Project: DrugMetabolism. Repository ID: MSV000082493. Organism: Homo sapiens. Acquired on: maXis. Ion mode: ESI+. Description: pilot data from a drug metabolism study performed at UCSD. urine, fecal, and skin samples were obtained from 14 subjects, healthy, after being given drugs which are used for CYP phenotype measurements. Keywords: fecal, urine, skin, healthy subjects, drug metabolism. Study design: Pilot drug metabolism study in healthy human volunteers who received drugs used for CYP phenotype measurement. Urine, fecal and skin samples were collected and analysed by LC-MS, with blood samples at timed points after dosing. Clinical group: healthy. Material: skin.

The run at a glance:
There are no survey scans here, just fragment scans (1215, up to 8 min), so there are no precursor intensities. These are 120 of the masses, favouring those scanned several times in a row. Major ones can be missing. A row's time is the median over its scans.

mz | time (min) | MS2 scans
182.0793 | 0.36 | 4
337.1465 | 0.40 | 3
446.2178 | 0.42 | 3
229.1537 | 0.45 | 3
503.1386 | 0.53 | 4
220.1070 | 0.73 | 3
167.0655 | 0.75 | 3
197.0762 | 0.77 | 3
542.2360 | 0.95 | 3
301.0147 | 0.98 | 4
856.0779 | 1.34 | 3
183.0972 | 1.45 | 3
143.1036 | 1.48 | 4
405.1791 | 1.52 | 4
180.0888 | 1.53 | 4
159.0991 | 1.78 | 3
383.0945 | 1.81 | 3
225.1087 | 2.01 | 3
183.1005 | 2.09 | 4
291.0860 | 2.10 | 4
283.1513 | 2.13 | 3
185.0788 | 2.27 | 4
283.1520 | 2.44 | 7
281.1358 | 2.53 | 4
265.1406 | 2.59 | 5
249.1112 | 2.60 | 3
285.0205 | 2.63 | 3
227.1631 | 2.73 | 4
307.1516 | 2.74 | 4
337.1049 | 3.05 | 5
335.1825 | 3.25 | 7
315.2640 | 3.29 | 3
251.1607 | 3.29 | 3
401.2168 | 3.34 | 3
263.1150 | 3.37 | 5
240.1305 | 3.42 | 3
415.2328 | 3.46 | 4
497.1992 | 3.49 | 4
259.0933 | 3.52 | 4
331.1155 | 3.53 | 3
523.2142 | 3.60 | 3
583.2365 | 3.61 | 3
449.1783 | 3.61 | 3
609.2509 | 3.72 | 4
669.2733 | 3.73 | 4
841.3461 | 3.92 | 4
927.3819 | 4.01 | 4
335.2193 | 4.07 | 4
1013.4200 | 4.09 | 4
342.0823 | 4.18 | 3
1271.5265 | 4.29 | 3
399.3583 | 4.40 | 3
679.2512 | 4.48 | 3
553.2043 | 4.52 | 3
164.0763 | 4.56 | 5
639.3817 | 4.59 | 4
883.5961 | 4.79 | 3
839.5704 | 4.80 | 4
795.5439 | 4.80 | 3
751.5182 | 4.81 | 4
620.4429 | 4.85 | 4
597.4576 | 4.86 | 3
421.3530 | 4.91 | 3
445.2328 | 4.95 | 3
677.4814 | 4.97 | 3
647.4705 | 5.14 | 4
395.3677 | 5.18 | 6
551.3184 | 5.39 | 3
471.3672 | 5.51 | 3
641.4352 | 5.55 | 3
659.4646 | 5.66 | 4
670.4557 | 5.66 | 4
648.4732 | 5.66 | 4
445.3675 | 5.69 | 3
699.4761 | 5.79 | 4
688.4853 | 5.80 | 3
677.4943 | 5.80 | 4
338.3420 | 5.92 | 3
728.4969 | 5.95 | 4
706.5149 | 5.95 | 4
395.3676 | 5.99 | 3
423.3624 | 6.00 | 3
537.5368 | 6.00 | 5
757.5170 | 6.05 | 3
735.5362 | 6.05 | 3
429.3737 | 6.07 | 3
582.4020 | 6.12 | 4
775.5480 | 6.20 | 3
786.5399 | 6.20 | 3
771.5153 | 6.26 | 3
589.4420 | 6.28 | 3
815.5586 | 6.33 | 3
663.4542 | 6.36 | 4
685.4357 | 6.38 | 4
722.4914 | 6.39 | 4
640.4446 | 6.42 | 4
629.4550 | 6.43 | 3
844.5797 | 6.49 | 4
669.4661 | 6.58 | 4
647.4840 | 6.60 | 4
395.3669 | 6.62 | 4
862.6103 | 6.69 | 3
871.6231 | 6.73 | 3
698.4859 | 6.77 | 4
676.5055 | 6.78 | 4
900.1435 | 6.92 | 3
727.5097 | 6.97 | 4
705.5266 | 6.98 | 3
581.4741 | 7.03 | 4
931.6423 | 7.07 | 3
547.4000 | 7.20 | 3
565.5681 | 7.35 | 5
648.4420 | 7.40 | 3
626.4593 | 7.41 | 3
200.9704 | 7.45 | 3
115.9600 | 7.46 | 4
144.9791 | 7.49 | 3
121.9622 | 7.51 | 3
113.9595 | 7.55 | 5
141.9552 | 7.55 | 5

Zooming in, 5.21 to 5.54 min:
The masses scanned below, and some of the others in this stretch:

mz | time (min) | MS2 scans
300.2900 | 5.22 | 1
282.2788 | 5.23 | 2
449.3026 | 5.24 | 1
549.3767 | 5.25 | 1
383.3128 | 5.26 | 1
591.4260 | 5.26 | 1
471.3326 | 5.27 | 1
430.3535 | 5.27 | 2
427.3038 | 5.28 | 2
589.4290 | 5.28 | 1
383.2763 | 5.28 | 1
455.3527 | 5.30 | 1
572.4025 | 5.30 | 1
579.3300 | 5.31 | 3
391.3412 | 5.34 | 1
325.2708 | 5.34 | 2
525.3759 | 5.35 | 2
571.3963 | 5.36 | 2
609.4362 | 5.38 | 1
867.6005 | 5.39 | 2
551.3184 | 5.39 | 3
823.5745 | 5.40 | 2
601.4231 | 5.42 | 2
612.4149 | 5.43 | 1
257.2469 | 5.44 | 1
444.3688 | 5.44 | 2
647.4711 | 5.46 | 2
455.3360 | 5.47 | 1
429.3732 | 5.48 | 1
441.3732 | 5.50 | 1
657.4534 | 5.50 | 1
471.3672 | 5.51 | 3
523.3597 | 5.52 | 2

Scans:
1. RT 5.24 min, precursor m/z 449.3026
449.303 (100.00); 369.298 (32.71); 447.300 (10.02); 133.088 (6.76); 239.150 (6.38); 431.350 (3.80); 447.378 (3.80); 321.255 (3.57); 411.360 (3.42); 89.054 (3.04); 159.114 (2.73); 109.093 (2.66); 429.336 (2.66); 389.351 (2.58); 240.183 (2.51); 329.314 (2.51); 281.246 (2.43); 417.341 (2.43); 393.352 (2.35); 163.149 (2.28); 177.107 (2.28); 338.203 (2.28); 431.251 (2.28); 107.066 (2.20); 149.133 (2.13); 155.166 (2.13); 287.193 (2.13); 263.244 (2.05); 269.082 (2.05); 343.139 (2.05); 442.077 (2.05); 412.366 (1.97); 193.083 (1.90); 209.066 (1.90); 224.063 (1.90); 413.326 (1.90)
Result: Low-mass fragments fit 163.149 C12H19+, 149.133 C11H17+.

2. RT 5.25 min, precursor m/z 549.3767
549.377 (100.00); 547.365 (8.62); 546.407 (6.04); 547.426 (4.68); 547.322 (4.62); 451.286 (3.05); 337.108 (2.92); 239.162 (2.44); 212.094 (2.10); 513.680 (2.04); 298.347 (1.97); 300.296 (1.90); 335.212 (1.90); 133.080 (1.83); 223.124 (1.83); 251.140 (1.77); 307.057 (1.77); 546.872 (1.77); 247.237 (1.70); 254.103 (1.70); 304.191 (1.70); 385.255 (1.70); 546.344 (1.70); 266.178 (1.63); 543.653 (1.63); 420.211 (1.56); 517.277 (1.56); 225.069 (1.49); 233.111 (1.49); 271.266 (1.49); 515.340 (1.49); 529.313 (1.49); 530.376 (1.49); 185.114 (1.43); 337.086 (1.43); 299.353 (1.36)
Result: Ion formula probably C32H53O7+. A better scan would help confirm this.

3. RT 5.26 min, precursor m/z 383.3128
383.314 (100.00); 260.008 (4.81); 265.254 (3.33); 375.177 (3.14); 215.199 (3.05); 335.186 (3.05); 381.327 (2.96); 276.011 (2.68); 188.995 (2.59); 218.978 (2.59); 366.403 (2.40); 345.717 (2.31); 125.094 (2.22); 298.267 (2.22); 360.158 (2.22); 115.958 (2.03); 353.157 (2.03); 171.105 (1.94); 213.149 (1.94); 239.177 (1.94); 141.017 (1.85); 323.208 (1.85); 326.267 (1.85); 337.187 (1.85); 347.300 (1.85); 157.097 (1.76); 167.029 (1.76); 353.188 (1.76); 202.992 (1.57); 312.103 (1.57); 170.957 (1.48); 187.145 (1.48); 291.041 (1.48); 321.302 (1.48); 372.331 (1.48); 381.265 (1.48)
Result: Ion formula probably C23H43O4+. A better scan would help confirm this.

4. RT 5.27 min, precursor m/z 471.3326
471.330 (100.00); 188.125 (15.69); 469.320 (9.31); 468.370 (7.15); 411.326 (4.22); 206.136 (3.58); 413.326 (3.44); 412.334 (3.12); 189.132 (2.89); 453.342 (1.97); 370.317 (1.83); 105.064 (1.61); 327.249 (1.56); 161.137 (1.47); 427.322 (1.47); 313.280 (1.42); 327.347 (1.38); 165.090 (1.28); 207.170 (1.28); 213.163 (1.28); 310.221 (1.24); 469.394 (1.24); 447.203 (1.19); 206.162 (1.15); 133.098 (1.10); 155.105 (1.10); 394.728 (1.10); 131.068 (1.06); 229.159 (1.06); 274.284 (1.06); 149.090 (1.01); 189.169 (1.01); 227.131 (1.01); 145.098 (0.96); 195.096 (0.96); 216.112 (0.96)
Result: Low-mass fragments fit 149.090 C5H13N2O3+, 105.064 C3H9N2O2+.

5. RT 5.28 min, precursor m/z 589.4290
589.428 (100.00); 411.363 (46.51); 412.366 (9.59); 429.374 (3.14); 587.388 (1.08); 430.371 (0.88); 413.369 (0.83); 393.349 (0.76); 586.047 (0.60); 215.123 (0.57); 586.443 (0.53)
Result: Ion formula C30H62NaO9+; adduct and structure open. This ion alone may not settle the call.

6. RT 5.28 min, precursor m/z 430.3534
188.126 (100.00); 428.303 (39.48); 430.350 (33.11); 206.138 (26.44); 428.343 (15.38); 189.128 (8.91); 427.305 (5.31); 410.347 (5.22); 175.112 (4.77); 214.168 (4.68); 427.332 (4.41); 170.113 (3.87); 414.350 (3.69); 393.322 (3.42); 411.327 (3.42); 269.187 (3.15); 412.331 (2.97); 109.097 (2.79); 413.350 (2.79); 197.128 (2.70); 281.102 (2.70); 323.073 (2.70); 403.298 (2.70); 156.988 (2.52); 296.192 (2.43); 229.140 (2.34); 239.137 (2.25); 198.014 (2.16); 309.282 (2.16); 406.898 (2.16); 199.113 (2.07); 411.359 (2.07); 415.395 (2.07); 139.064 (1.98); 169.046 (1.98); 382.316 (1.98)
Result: C24H48NO5+; most likely C24H47NO5 as [M+H]+. No structure assigned. A better scan would help confirm this.
Peak assignments:
175.112 = C12H15O+
188.126 = C9H18NO3+
206.138 = C9H20NO4+
430.350 = C24H48NO5+ (precursor)

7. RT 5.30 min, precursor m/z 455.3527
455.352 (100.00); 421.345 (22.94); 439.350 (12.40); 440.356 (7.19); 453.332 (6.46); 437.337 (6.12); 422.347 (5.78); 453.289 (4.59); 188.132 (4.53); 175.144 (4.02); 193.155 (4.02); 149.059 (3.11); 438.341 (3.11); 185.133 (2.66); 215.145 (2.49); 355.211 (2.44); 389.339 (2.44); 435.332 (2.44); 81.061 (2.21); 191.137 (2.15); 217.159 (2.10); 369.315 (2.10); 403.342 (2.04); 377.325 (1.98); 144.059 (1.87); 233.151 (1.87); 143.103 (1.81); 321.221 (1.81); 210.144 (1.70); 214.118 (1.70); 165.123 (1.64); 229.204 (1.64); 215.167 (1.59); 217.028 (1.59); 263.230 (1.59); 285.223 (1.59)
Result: Ion formula probably C30H47O3+.

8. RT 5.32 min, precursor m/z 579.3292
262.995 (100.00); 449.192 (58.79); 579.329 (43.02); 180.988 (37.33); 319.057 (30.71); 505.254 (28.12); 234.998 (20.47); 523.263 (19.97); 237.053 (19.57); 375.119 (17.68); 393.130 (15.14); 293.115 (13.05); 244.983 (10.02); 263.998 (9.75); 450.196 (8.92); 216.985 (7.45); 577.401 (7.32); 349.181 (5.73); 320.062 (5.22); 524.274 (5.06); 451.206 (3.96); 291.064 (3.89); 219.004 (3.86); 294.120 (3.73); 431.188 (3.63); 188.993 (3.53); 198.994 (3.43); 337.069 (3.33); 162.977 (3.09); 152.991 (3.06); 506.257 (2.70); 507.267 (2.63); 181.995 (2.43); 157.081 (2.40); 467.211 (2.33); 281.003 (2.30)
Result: Ion formula probably C28H52O10P+.
Peak assignments:
180.988 = C4H6O6P+
234.998 = C7H8O7P+
244.983 = C8H6O7P+
393.130 = C16H26O9P+ (loss of C12H26O)
449.192 = C20H34O9P+ (loss of C8H18O)
505.254 = C24H42O9P+ (loss of C4H10O)
523.263 = C24H44O10P+ (loss of C4H8)
579.329 = C28H52O10P+ (precursor)

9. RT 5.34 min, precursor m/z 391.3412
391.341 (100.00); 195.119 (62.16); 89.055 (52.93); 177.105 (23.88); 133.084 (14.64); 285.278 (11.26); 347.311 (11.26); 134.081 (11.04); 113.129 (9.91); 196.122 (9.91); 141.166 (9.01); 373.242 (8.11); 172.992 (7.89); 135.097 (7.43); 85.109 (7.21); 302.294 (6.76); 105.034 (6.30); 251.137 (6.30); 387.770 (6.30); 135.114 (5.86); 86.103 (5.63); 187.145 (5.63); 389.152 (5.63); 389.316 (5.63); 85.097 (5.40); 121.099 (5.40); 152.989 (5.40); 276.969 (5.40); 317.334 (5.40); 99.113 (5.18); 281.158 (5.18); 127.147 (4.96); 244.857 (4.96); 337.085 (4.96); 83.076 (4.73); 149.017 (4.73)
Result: Ion formula probably C22H47O5+.

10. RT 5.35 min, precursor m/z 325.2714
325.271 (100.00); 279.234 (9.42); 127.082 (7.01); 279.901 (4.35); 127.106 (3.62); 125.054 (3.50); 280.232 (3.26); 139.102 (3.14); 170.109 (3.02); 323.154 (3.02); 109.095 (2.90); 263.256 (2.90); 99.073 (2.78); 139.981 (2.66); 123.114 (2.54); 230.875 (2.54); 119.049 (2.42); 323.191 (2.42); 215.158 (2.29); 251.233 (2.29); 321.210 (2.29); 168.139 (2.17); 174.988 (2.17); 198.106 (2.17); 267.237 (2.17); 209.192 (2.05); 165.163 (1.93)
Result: Ion formula C20H37O3+; adduct and structure open. A better scan would help confirm this.

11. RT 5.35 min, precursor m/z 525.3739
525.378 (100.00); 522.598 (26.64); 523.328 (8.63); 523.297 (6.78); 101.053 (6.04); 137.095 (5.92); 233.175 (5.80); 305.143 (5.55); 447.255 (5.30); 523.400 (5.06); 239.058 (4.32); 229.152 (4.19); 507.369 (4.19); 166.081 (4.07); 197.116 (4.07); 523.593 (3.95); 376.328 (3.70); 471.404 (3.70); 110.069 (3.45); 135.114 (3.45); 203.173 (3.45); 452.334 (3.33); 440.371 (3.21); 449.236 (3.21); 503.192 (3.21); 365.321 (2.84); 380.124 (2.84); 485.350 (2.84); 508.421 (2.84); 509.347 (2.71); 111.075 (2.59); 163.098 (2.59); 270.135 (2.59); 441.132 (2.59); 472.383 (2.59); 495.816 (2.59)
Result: Ion formula probably C28H54NaO7+. A better scan would help confirm this.

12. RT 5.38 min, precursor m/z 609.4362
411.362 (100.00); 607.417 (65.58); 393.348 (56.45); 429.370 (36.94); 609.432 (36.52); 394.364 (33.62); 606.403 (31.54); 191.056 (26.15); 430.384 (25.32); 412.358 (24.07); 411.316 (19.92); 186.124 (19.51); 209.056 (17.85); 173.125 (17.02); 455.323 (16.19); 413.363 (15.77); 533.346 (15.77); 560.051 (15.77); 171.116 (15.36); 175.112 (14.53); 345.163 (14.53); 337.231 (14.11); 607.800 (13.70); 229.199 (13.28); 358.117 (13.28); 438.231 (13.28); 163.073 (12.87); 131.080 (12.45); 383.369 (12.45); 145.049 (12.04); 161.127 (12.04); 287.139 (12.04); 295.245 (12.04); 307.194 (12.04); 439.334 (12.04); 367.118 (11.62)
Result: Ion formula probably C35H61O8+. A better scan would help confirm this.

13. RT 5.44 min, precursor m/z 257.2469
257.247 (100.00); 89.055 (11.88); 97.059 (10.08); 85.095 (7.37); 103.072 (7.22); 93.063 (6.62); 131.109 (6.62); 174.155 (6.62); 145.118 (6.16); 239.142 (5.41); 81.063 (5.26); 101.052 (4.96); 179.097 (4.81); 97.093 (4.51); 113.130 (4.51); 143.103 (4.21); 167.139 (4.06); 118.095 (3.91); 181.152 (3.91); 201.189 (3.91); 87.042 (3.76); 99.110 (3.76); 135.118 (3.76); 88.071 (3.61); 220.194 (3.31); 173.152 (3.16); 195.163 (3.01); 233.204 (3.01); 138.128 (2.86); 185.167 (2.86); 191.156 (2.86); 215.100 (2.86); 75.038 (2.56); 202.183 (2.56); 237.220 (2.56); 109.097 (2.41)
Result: Ion formula C16H33O2+; adduct and structure open. A better scan would help confirm this.

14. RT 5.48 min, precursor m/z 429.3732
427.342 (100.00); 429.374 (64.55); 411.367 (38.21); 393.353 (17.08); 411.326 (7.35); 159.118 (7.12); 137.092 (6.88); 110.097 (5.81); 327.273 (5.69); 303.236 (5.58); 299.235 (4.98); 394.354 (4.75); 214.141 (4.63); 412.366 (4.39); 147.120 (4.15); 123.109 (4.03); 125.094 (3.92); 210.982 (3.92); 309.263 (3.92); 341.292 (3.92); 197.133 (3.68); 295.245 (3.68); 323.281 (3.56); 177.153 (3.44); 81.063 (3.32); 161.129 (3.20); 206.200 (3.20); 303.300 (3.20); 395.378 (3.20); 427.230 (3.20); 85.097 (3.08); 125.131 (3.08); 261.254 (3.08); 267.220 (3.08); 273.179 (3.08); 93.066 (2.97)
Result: Ion formula probably C29H49O2+.

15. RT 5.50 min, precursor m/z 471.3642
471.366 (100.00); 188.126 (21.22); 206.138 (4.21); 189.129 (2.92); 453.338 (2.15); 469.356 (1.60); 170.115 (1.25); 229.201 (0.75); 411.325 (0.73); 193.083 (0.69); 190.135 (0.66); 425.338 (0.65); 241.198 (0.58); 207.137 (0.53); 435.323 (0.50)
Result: Ion formula probably C25H52NaO6+. This ion alone may not settle the call.

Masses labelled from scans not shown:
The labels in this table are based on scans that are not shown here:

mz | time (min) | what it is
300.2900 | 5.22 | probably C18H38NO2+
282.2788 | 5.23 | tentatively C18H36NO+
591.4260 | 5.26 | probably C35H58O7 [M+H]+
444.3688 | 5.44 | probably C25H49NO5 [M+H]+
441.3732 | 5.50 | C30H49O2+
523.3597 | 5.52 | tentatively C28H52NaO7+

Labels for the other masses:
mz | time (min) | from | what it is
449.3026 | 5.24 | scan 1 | unknown
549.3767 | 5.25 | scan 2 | tentatively C32H53O7+
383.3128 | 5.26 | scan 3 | tentatively C23H43O4+
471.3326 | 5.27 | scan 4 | unknown
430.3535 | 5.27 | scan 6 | probably C24H47NO5 [M+H]+
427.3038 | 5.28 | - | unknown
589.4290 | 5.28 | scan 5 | probably C30H62NaO9+
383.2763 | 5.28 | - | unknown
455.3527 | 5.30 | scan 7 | tentatively C30H47O3+
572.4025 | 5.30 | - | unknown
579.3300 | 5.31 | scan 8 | tentatively C28H52O10P+
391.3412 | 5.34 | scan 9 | tentatively C22H47O5+
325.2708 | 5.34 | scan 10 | probably C20H37O3+
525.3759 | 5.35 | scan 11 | tentatively C28H54NaO7+
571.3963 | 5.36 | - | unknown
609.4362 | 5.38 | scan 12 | tentatively C35H61O8+
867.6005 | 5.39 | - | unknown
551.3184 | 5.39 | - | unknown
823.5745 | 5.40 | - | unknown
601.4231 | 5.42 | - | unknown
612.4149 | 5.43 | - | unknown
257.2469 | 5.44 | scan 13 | probably C16H33O2+
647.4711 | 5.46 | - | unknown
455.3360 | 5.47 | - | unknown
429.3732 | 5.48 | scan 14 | tentatively C29H49O2+
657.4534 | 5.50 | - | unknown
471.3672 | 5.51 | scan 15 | tentatively C25H52NaO6+